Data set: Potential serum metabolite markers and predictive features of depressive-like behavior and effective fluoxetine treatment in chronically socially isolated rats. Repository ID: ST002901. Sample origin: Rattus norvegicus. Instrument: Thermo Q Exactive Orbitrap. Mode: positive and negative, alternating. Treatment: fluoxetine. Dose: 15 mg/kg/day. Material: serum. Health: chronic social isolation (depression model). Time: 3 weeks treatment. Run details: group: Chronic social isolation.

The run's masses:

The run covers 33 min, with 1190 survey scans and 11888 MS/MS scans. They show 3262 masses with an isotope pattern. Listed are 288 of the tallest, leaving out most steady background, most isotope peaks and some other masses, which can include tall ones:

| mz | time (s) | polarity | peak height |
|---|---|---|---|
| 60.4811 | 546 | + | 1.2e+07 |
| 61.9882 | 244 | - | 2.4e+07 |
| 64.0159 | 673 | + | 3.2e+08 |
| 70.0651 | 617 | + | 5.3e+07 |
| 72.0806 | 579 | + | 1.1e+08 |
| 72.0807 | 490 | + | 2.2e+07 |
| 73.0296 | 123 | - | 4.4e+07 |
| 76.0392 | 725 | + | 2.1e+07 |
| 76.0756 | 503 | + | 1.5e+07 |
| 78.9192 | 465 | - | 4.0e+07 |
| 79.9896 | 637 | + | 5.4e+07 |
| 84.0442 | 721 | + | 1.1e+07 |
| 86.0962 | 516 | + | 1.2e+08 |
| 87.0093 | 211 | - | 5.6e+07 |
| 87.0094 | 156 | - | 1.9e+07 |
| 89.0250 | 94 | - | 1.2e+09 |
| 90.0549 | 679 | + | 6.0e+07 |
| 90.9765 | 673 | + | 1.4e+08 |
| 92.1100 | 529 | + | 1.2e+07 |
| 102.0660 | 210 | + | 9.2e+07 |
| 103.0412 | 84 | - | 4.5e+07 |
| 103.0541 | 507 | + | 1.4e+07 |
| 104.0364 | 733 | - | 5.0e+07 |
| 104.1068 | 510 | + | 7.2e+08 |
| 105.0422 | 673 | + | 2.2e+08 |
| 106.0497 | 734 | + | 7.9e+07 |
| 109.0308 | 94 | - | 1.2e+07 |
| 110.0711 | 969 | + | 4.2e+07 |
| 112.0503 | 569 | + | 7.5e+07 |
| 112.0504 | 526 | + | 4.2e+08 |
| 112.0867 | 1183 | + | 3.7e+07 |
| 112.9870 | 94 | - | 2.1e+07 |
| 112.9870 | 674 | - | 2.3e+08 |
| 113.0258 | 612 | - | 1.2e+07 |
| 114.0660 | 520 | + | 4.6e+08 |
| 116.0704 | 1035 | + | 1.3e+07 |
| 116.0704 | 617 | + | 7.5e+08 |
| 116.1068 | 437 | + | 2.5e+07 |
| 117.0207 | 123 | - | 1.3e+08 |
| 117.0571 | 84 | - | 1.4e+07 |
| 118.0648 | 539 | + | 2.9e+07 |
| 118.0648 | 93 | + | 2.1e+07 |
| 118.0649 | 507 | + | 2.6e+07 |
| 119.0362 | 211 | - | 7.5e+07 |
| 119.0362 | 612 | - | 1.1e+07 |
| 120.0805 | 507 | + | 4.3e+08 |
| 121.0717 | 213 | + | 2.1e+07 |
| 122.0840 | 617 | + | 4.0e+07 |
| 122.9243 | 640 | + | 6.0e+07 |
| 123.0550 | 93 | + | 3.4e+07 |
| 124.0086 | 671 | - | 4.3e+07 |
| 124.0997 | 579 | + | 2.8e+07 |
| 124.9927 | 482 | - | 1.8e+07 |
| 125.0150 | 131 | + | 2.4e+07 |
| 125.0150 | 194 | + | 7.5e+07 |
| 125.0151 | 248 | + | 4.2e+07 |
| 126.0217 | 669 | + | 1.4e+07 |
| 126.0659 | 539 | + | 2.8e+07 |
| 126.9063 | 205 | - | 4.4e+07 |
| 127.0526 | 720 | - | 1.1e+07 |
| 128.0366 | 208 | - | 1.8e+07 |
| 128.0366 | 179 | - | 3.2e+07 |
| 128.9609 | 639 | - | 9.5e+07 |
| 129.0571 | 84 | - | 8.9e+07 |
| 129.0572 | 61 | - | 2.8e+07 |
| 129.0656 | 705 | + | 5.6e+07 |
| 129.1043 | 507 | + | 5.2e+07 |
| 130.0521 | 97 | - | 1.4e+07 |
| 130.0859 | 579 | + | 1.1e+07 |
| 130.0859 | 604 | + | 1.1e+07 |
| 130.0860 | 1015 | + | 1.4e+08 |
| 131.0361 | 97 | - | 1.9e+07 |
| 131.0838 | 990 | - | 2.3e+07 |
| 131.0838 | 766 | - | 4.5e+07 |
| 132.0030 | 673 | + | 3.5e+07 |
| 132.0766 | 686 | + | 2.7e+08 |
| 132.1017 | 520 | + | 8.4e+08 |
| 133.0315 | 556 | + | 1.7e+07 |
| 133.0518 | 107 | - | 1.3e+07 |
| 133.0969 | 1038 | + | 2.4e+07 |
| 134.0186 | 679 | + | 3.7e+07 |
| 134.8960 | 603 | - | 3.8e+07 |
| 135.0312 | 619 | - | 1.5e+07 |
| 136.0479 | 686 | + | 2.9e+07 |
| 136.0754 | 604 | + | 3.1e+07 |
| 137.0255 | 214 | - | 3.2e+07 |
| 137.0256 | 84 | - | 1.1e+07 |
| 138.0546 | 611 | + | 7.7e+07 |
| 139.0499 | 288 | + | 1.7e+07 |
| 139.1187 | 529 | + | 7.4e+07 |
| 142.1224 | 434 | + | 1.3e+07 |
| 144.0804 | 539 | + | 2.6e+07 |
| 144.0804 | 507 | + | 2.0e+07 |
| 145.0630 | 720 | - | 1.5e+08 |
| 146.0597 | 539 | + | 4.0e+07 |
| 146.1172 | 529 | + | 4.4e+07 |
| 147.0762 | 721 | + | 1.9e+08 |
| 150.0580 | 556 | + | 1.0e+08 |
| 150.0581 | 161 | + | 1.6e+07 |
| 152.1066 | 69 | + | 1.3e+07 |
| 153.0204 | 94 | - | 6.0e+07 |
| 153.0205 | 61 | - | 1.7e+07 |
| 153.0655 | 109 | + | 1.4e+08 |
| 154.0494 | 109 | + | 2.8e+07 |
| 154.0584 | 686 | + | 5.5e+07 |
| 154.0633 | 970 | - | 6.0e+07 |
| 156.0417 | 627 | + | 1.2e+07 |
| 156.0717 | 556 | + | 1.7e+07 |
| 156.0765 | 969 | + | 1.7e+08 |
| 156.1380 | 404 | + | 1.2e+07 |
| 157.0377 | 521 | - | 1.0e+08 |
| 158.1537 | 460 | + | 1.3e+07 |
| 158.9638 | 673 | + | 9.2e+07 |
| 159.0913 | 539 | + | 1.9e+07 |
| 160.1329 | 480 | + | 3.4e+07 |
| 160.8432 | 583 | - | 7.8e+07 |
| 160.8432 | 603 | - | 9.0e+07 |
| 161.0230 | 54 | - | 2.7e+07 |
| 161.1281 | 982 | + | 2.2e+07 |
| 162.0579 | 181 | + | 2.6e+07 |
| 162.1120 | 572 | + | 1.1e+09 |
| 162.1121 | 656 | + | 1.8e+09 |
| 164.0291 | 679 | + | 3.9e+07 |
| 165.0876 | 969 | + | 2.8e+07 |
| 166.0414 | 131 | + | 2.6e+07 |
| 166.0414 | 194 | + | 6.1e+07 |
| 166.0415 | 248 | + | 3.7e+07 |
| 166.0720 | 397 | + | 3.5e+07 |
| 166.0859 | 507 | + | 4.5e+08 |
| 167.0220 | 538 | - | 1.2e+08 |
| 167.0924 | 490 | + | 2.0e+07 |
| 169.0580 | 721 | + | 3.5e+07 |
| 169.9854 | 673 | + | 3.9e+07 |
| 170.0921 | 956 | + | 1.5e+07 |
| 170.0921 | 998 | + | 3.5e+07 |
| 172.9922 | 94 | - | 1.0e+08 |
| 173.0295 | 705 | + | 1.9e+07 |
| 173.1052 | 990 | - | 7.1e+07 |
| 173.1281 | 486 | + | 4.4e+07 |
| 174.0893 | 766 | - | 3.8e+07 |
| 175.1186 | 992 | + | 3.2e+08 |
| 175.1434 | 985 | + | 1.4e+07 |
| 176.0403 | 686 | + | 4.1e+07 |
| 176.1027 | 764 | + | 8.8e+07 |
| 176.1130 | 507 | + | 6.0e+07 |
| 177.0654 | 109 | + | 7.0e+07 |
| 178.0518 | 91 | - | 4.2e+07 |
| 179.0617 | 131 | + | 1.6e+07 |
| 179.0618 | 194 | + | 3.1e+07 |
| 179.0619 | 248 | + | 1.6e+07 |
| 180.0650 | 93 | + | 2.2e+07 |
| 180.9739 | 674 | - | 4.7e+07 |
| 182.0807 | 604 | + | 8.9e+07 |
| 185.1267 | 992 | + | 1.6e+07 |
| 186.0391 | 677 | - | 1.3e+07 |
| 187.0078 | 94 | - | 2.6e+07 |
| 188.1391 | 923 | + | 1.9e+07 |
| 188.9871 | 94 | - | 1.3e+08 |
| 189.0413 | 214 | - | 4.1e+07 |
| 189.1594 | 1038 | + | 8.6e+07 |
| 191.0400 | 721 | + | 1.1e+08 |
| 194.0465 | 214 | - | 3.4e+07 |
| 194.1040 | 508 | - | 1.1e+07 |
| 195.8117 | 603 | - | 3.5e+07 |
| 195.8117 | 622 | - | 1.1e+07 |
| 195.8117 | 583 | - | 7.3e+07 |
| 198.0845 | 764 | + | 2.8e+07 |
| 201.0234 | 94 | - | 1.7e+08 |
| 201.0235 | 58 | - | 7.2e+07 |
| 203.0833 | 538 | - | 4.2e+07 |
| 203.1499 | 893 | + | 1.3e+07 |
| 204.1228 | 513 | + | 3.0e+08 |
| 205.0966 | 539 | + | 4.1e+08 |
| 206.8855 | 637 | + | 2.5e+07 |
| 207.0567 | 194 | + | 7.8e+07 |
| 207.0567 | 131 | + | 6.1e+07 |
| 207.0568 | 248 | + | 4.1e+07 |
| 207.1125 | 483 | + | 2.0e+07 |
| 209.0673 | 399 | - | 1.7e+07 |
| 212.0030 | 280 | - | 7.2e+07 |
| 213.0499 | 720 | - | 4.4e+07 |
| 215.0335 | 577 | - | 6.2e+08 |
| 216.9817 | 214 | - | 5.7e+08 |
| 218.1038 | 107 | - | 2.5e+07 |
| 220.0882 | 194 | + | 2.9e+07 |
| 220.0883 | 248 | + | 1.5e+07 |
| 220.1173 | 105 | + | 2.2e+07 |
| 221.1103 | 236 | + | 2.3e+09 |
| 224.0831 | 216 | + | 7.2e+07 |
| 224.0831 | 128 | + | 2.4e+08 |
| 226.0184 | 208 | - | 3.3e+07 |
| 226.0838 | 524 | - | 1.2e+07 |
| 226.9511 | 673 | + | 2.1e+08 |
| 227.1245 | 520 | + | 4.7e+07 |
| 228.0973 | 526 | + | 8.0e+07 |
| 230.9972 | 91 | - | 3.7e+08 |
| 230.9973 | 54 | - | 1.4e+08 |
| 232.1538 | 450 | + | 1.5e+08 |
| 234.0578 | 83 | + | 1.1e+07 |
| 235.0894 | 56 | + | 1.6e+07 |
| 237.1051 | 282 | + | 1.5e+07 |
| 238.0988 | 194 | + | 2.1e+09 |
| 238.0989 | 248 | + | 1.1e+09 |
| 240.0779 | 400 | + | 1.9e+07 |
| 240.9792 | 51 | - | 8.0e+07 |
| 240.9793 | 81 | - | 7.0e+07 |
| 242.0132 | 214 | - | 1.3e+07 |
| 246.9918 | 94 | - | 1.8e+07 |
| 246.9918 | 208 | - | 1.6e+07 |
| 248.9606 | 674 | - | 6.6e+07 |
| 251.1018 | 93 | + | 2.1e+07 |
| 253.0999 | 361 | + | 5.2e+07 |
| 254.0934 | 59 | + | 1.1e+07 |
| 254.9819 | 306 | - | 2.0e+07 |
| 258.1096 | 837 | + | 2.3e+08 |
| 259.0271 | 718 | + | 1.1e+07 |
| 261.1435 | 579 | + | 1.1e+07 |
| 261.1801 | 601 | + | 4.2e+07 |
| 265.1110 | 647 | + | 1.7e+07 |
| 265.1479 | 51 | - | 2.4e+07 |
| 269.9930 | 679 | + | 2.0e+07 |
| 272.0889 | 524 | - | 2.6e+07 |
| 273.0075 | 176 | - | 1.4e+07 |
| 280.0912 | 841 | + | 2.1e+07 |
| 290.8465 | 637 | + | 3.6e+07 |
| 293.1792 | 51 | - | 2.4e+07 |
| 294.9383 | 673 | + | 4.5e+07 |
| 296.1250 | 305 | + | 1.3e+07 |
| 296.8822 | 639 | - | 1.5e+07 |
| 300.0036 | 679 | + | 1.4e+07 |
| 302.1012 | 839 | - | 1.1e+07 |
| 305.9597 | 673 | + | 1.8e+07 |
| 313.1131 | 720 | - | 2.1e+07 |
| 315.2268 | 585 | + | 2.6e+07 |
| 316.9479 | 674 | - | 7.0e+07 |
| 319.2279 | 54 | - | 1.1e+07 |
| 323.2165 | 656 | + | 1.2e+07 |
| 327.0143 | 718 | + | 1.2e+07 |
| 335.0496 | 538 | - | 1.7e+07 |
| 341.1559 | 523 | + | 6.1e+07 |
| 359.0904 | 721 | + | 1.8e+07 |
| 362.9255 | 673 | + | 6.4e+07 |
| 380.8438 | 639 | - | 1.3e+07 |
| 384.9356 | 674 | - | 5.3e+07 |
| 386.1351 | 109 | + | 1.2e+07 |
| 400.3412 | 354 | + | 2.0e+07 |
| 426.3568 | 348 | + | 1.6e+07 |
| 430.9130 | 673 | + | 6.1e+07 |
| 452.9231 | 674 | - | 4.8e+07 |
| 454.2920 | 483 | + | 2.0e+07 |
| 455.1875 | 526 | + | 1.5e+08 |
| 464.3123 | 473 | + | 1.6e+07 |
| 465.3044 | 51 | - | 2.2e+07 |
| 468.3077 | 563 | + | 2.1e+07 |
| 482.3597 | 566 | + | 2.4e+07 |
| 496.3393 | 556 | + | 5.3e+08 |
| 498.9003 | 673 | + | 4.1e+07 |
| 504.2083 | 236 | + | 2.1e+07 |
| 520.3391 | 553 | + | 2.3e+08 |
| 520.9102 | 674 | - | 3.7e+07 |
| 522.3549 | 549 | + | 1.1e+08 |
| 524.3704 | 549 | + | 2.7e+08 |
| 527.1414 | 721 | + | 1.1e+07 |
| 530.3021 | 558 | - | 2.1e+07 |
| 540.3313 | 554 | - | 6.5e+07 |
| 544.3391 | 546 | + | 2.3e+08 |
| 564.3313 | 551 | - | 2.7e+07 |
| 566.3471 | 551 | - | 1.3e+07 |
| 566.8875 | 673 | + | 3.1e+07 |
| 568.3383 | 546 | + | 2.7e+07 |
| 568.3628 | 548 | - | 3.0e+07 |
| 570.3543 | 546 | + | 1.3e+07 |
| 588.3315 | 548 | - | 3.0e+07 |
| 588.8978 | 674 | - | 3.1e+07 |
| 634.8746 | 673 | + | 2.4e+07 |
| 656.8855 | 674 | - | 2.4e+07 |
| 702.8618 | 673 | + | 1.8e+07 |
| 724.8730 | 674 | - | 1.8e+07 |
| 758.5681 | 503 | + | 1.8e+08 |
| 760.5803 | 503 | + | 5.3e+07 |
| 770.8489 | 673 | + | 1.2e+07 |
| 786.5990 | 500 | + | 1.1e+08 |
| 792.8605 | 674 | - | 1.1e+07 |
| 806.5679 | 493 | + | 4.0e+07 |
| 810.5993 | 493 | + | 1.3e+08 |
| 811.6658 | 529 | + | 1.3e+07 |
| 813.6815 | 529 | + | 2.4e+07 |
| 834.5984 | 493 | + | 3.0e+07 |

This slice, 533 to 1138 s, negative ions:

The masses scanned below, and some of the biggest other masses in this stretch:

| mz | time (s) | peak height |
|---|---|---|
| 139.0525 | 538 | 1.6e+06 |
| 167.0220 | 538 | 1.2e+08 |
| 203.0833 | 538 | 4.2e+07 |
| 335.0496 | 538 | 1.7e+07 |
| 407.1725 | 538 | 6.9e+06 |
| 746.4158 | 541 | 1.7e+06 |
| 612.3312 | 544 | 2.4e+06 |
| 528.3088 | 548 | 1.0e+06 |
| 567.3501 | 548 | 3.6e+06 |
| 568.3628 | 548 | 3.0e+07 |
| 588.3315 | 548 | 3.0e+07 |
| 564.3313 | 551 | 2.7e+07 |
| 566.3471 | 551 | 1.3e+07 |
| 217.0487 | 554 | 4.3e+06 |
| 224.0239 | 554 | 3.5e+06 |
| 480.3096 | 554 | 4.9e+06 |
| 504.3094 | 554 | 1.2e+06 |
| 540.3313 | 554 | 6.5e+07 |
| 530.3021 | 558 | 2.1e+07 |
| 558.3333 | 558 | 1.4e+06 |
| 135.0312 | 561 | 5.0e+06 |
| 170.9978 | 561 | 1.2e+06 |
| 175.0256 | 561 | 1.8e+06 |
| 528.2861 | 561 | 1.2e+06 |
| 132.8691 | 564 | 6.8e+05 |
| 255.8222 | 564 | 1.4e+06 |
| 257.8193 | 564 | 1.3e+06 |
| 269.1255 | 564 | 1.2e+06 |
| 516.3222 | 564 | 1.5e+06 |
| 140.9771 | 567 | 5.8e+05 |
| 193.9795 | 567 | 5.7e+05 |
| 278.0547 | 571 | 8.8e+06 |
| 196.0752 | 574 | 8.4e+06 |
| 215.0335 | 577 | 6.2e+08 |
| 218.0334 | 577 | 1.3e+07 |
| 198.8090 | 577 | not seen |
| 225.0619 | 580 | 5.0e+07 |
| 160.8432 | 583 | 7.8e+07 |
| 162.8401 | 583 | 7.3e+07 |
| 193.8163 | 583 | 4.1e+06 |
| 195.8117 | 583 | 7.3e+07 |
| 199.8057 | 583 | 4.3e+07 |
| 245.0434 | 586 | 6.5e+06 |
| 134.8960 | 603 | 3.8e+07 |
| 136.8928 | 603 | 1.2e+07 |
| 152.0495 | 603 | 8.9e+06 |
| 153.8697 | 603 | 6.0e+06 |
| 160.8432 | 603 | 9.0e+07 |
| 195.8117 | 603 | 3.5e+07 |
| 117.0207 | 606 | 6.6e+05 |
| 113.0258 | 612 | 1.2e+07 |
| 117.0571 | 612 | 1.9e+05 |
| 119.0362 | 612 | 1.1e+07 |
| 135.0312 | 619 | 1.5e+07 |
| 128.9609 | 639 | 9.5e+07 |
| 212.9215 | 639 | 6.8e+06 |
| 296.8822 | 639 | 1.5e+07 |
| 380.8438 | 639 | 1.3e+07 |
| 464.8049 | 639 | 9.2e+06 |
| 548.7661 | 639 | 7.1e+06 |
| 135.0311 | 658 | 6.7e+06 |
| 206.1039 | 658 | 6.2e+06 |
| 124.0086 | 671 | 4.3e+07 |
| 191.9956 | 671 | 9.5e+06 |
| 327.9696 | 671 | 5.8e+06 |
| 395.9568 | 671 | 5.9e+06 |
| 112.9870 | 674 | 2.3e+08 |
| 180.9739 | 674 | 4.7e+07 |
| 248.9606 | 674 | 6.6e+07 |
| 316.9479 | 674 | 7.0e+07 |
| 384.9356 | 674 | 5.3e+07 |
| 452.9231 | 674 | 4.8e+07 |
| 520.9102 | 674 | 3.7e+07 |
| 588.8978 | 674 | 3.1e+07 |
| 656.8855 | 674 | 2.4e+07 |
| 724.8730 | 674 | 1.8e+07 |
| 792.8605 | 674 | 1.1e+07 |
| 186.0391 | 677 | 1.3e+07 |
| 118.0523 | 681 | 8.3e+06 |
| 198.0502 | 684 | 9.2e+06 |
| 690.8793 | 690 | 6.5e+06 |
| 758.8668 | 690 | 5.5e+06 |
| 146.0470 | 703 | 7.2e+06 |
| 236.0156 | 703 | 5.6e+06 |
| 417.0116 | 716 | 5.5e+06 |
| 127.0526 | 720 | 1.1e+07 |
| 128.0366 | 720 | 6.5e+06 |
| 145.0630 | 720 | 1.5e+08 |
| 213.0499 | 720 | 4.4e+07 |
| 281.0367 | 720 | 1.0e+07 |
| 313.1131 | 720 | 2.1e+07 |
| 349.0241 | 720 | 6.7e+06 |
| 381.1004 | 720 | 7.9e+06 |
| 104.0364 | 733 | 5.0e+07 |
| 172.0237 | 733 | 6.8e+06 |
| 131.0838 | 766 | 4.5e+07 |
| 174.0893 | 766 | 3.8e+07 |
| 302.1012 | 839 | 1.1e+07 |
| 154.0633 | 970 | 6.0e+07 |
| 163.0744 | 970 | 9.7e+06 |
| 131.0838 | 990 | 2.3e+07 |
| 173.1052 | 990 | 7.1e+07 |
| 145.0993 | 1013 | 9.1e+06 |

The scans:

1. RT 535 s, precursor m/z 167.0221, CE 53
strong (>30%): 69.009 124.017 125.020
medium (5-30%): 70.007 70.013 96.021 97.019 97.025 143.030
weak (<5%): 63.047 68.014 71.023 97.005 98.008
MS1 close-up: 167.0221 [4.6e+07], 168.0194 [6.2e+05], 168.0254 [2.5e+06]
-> Ion formula probably C5H3N4O3-. Much of the strong signal is not assigned to this ion.

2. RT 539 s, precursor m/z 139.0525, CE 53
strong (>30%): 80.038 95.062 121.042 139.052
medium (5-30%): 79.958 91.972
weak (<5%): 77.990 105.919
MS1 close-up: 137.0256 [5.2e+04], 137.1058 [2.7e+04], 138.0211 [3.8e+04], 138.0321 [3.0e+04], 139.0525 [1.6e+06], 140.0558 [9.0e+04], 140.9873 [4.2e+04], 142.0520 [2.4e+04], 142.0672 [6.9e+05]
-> Mass differences fit H2O to 121.042, CO2 to 95.062. No confident formula. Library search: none.

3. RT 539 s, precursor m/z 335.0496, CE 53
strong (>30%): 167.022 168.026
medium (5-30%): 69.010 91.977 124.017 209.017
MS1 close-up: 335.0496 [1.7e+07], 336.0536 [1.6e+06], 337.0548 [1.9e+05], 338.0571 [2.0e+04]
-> Composition C10H7N8O6-; not identified further. A better scan would help confirm this. Estimated probability 0.96.
Peak formulas, by exact mass:
  167.022: C5H3N4O3- (C5H4N4O3 lost)
  69.010: C2HN2O-

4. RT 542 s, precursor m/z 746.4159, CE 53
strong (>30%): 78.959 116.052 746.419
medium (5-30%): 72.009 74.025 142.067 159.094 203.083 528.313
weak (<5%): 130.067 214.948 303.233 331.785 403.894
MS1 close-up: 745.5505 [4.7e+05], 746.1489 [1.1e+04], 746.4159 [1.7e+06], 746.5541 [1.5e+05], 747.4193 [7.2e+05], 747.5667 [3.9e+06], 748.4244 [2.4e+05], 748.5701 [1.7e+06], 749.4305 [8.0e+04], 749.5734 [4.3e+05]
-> No confident formula. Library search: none.

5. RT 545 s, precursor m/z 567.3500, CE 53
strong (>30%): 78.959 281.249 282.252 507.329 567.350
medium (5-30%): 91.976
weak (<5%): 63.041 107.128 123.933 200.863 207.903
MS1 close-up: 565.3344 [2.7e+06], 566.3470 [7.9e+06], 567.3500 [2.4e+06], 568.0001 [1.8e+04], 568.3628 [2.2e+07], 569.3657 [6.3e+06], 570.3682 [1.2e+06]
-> Ion formula probably C27H53NO9P-. What was isolated is the M+1 isotope of that ion.

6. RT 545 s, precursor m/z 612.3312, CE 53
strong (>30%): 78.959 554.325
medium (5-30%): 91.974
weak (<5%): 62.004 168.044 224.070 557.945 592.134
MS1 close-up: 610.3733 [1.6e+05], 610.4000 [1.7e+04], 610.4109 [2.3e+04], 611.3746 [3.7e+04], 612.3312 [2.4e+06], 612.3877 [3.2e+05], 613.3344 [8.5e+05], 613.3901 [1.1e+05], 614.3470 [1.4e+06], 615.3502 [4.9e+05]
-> Ranked ion formulas (unconfirmed): C31H51NO9P- 0.33. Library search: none.

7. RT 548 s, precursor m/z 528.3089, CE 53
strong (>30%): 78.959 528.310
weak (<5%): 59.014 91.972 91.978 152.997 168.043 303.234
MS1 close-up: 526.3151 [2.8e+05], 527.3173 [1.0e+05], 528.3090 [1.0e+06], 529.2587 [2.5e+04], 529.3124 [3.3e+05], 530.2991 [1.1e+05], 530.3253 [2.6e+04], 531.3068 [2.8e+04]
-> Likely formula C27H48NO7P ([M-H]-, ion C27H47NO7P-). Estimated probability 0.72.
Peak formulas, by exact mass:
  528.310: precursor
  78.959: O3P-

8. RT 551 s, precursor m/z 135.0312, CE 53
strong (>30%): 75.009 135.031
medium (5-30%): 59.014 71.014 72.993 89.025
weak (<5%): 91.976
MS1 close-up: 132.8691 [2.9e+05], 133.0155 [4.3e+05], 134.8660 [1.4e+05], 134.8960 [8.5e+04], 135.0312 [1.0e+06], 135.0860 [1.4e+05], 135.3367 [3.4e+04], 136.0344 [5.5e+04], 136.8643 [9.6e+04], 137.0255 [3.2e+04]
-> No confident formula. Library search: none.

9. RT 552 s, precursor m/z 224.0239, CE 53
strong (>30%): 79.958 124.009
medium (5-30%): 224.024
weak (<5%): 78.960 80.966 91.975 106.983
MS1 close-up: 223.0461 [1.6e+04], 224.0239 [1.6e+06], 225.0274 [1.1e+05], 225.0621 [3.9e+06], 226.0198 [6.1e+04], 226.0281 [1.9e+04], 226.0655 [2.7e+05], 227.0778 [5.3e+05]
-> Reads as calcium adduct ion (CaC8H10NO4-). Estimated probability 0.66.

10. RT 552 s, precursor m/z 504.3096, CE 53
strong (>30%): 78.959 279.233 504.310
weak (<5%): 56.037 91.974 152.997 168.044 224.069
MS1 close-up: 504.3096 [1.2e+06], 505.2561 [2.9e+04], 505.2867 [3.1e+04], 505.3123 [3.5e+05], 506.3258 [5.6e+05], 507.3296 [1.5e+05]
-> Ion formula probably C25H47NO7P-. Estimated probability 0.66.
Peak formulas, by exact mass:
  504.310: precursor
  279.233: C18H31O2-
  168.044: C4H11NO4P-
  78.959: O3P-
Structure candidates for C25H48NO7P [M-H]-, most likely first:
  CCCCCC=CCC=CCCCCCCCC(=O)OCC(O)COP(=O)(O)OCCN(C)C (in silico): 0.15
  other: 0.85

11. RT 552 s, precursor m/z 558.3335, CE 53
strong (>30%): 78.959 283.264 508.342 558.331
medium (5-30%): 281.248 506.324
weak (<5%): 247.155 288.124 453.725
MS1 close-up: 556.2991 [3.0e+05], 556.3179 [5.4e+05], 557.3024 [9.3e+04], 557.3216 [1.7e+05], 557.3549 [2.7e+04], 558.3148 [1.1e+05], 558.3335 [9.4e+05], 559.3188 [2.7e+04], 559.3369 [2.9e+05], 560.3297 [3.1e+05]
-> A weak lead: LPC 18:0, C26H54NO7P, [M+Cl]-. Estimated probability 0.59.
Peak formulas, by exact mass:
  558.331: precursor
  283.264: C18H35O2-

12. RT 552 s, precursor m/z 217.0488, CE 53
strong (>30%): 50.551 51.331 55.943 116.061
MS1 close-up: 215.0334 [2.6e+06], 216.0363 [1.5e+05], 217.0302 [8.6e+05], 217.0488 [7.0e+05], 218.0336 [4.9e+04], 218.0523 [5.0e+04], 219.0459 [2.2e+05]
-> Ion formula probably C6H14ClO6-. A better scan would help confirm this. Much of the strong signal is not assigned to this ion. The spectrum may be mixed.

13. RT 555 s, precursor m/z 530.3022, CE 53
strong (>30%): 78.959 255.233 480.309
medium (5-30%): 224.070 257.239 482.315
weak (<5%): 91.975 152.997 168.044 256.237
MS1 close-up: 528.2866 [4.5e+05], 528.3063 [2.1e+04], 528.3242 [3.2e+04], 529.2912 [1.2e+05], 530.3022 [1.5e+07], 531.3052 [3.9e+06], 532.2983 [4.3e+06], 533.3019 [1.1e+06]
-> Likely the lipid LPC 16:0 (C24H50NO7P, [M+Cl]-). Estimated probability 0.83.
Peak formulas, by exact mass:
  480.309: C23H47NO7P- (CH3Cl lost)
  255.233: C16H31O2-

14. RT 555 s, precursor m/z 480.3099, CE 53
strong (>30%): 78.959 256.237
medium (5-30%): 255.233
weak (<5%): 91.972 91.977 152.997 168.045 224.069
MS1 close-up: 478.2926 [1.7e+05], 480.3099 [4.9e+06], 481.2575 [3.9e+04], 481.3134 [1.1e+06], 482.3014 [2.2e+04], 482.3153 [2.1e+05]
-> Comes out with scan 13, whose fragments include this mass, so it may be a piece formed before the scan. From this scan alone: Ion formula probably C23H47NO7P-. Estimated probability 0.50.
Peak formulas, by exact mass:
  255.233: C16H31O2-
  152.997: C3H6O5P-
  78.959: O3P-

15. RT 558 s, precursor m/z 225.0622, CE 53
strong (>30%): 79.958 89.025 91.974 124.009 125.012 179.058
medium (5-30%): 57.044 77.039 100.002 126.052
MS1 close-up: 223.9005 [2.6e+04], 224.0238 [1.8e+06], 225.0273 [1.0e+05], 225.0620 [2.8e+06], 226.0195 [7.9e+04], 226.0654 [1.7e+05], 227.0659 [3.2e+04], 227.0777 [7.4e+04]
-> Ion formula probably C8H9N4O4-. Another ion of the same compound would help confirm this. Much of the strong signal is not assigned to this ion.

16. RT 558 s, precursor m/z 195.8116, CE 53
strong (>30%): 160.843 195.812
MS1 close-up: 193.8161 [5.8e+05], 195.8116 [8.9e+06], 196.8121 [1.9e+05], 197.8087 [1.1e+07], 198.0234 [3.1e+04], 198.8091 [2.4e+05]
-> Reads as inorganic or metal-containing ion. Estimated probability 0.65.

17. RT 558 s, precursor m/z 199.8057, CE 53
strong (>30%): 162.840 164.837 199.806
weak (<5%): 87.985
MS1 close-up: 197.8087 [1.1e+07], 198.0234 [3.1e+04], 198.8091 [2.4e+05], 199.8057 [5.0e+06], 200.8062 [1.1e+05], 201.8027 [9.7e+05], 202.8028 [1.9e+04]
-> Reads as inorganic or metal-containing ion. A better scan would help confirm this. Estimated probability 0.78.

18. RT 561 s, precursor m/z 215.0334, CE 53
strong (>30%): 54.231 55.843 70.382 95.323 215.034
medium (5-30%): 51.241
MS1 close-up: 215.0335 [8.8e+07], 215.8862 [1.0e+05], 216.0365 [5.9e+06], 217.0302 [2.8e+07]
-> Ion formula probably C7H8ClN4O2-. Another ion of the same compound would help confirm this. Much of the strong signal is not assigned to this ion.

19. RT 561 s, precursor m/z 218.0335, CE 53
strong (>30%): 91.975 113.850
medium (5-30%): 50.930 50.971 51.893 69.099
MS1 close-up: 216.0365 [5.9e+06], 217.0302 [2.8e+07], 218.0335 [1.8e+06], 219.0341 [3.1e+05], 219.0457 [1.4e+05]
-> Reads as inorganic or metal-containing ion. Estimated probability 0.65.

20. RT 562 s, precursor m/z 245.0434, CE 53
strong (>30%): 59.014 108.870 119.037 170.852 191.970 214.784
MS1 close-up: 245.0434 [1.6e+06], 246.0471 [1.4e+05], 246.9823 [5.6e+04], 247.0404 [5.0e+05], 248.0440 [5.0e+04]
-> Reads as inorganic or metal-containing ion. Estimated probability 0.65.

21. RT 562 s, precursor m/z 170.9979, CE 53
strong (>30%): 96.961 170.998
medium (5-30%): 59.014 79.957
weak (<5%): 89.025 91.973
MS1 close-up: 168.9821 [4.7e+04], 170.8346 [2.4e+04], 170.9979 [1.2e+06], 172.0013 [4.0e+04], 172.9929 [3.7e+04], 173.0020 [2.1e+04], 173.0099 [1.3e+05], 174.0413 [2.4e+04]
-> Ion formula probably C3H7O6S-. Estimated probability 0.82.
Peak formulas, by exact mass:
  170.998: precursor
  96.961: HO4S- (C3H6O2 lost)
  59.014: C2H3O2- (CH4O4S lost)

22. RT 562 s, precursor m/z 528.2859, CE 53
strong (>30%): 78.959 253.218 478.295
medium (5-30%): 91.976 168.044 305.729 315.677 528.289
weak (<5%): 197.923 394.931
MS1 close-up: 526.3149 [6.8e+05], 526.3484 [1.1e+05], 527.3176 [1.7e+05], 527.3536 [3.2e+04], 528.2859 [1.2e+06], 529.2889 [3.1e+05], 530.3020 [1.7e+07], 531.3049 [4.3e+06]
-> A weak lead: LPC 16:1, C24H48NO7P, [M+Cl]-. Estimated probability 0.65.
Peak formulas, by exact mass:
  528.289: precursor
  253.218: C16H29O2-

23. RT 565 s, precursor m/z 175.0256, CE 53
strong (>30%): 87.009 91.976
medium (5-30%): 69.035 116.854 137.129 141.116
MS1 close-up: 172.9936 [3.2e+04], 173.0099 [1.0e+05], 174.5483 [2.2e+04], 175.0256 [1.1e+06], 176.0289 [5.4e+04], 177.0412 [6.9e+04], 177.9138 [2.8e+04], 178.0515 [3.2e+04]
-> Possibly a dimer of the ion at 87.009. No confident formula. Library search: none.

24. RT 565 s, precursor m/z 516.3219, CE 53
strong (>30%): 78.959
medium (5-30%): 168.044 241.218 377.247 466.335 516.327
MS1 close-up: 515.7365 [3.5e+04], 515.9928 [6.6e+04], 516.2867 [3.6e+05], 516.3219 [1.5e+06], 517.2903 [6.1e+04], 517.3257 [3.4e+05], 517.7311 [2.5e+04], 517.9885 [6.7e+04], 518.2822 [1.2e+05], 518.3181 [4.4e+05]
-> Ranked ion formulas (unconfirmed): C23H52NO7P2- 0.42; C24H52ClNO6P- 0.20. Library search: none.

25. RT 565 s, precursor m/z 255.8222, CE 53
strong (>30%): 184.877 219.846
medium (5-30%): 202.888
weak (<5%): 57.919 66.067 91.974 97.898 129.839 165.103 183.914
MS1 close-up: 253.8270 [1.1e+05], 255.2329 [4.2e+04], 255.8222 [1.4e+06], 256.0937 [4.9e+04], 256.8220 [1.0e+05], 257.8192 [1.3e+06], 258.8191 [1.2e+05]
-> Reads as inorganic or metal-containing ion. Estimated probability 0.80.

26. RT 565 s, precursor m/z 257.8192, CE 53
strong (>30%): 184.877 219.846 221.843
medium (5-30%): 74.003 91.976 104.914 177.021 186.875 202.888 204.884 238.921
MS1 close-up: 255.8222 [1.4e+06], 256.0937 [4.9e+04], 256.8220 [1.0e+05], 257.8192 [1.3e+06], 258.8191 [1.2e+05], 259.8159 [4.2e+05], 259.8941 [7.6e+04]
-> Reads as inorganic or metal-containing ion. Estimated probability 0.80.

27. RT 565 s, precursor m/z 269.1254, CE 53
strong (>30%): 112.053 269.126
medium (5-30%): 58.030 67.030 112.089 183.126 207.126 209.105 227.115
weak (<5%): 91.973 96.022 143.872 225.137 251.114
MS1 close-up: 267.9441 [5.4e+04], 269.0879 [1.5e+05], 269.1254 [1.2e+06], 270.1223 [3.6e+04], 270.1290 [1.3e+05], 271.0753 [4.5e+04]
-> Ion formula probably C11H17N4O4-. Estimated probability 0.81. Likely class: Carboxylic acids and derivatives.
Peak formulas, by exact mass:
  269.126: precursor
  227.115: C9H15N4O3- (C2H2O lost)
  209.105: C9H13N4O2- (C2H4O2 lost)
  207.126: C10H15N4O- (CH2O3 lost)
  183.126: C8H15N4O- (C3H2O3 lost)
  67.030: C3H3N2-
  58.030: C2H4NO-

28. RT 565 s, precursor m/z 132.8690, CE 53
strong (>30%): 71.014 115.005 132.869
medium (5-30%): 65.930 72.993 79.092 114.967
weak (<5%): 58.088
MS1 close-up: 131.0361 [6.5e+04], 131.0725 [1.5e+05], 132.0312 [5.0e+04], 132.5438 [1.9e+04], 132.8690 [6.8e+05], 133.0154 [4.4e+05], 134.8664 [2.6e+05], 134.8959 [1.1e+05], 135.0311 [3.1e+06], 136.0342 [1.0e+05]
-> No confident formula. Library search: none.

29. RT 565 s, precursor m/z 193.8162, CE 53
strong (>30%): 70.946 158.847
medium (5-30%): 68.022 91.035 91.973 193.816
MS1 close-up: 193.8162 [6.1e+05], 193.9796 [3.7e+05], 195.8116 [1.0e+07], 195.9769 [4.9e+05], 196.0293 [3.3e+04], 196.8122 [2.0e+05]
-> Reads as inorganic or metal-containing ion. Estimated probability 0.65.

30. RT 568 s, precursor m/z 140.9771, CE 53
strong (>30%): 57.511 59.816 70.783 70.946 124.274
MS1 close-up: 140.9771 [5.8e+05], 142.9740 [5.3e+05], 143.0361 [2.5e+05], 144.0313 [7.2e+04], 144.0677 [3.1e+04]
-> Reads as inorganic or metal-containing ion. A better scan would help confirm this. Estimated probability 0.78.

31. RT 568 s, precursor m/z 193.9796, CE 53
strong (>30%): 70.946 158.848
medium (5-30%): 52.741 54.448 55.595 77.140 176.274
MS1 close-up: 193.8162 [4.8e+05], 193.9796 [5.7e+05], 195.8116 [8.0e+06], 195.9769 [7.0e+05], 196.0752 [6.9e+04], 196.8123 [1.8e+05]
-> Reads as inorganic or metal-containing ion. A better scan would help confirm this. Estimated probability 0.78.

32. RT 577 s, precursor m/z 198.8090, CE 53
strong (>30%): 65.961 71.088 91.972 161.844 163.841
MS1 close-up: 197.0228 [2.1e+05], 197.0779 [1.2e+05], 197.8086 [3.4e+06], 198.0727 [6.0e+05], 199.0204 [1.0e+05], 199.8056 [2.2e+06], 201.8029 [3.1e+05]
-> Reads as inorganic or metal-containing ion. Estimated probability 0.65.

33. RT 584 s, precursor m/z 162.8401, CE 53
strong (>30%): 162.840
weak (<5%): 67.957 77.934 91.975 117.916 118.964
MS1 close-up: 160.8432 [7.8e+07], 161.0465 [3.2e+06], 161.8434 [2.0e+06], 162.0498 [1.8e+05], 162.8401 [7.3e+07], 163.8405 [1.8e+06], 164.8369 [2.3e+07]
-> Reads as inorganic or metal-containing ion. Estimated probability 0.65.

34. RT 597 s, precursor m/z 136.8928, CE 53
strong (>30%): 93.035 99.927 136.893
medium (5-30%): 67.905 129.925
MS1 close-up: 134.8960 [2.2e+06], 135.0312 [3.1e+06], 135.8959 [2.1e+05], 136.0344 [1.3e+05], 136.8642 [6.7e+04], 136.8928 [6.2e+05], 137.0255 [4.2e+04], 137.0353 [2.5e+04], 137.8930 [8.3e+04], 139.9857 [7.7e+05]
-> Reads as inorganic or metal-containing ion. Estimated probability 0.65.

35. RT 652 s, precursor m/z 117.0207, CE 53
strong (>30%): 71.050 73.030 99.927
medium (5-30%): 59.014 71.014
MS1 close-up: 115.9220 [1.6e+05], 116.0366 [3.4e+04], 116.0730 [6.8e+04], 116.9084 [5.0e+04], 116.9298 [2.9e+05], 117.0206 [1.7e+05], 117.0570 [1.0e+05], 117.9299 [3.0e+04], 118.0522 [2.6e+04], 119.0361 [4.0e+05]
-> No confident formula. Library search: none. The spectrum may be mixed.

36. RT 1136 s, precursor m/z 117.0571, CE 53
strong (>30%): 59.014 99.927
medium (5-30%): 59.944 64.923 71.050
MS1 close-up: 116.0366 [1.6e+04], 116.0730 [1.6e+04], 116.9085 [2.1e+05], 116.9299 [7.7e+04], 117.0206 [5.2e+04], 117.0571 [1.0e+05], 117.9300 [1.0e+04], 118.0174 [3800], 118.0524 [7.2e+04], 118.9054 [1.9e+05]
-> No confident formula. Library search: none. The spectrum may be mixed.

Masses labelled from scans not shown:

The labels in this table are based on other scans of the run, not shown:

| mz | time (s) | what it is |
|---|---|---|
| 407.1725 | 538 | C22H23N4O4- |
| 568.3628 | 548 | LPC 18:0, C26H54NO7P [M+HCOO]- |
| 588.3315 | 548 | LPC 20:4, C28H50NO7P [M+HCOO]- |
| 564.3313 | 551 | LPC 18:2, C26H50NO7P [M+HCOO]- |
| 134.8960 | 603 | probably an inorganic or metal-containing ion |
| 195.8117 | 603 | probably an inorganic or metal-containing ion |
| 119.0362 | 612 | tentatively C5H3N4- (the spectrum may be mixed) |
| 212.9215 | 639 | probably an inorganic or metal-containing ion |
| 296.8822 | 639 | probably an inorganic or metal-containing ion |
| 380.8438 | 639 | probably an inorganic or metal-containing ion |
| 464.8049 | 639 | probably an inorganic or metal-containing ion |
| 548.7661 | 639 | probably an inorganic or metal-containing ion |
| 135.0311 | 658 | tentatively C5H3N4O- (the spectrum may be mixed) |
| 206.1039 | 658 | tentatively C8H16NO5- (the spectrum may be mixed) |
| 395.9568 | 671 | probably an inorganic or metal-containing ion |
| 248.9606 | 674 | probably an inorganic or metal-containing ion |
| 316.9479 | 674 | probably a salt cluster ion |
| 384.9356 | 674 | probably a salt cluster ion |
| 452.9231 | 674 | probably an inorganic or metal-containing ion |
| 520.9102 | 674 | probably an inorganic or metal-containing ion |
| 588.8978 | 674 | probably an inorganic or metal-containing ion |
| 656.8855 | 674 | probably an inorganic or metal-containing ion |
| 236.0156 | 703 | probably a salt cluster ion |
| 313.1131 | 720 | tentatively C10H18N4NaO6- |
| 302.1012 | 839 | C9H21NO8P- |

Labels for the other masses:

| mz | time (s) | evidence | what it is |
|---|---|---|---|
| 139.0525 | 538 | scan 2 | no label |
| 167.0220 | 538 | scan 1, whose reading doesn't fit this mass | no label |
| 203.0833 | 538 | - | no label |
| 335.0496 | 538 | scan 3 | probably C10H7N8O6- |
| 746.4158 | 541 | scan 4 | no label |
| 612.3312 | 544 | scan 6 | no label |
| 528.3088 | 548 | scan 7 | probably C27H48NO7P [M-H]- |
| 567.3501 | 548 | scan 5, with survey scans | probably an isotope peak of 566.3471 |
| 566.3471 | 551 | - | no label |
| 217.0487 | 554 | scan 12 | tentatively C6H14ClO6- (the spectrum may be mixed) |
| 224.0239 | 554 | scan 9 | probably a calcium adduct ion |
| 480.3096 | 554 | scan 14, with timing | C23H47NO7P-, probably an in-source fragment of the molecule that gives 530.3021 (likely LPC 16:0) |
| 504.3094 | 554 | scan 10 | tentatively C25H47NO7P- |
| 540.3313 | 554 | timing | probably [M+HCOO]- of the molecule that gives 530.3021 (likely LPC 16:0) |
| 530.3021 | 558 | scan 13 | likely LPC 16:0, C24H50NO7P [M+Cl]- |
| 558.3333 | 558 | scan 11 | tentatively LPC 18:0, C26H54NO7P [M+Cl]- |
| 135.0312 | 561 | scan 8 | no label |
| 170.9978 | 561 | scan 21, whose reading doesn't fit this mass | no label |
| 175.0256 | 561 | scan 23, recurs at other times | no label (perhaps background, or a peak's tail) |
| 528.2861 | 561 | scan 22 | tentatively LPC 16:1, C24H48NO7P [M+Cl]- |
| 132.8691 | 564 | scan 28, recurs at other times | no label (perhaps background, or a peak's tail) |
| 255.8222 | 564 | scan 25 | probably an inorganic or metal-containing ion |
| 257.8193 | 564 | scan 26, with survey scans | probably an isotope peak of 255.8222 |
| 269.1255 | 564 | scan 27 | tentatively C11H17N4O4- |
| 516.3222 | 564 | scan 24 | no label |
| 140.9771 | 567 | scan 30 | probably an inorganic or metal-containing ion |
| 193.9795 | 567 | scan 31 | probably an inorganic or metal-containing ion |
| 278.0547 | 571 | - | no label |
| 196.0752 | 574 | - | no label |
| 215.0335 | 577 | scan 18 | tentatively C7H8ClN4O2- (the spectrum may be mixed) |
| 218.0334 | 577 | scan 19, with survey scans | probably an isotope peak of 215.0335 |
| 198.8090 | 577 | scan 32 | probably an inorganic or metal-containing ion (not in the survey scan, so doubtful) |
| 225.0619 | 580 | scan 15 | tentatively C8H9N4O4- (the spectrum may be mixed) |
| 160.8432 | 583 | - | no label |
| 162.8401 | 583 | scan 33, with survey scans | probably an isotope peak of 160.8432 |
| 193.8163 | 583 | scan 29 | probably an inorganic or metal-containing ion |
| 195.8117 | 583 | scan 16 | probably an inorganic or metal-containing ion |
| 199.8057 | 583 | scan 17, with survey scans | probably an isotope peak of 197.8087 |
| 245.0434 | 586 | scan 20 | probably an inorganic or metal-containing ion |
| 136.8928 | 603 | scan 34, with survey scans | probably an isotope peak of 134.8960 |
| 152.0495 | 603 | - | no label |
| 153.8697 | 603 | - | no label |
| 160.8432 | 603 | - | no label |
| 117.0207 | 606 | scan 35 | no label |
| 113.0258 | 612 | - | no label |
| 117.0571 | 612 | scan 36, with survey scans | probably an isotope peak of 114.0573 |
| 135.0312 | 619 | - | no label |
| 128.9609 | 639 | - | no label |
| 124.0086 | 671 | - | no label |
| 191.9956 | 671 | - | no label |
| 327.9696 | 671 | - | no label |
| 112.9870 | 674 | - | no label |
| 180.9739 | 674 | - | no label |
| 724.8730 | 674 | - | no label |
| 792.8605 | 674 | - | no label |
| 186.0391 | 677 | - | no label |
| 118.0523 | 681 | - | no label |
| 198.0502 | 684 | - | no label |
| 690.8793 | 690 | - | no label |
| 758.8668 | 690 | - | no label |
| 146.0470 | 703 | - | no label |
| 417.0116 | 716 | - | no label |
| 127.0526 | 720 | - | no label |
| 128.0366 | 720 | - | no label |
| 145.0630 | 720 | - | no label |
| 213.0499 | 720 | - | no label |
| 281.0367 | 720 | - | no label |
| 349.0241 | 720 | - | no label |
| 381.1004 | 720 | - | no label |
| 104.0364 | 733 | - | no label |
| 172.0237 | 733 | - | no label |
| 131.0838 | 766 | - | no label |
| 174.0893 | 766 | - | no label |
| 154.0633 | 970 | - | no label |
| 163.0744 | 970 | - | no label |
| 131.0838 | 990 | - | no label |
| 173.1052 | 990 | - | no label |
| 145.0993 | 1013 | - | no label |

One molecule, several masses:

- At 558 s, 3 masses probably come from one molecule, likely LPC 16:0 (C24H50NO7P): 530.3021 [M+Cl]-, 540.3313 [M+HCOO]- and 480.3096 fragment.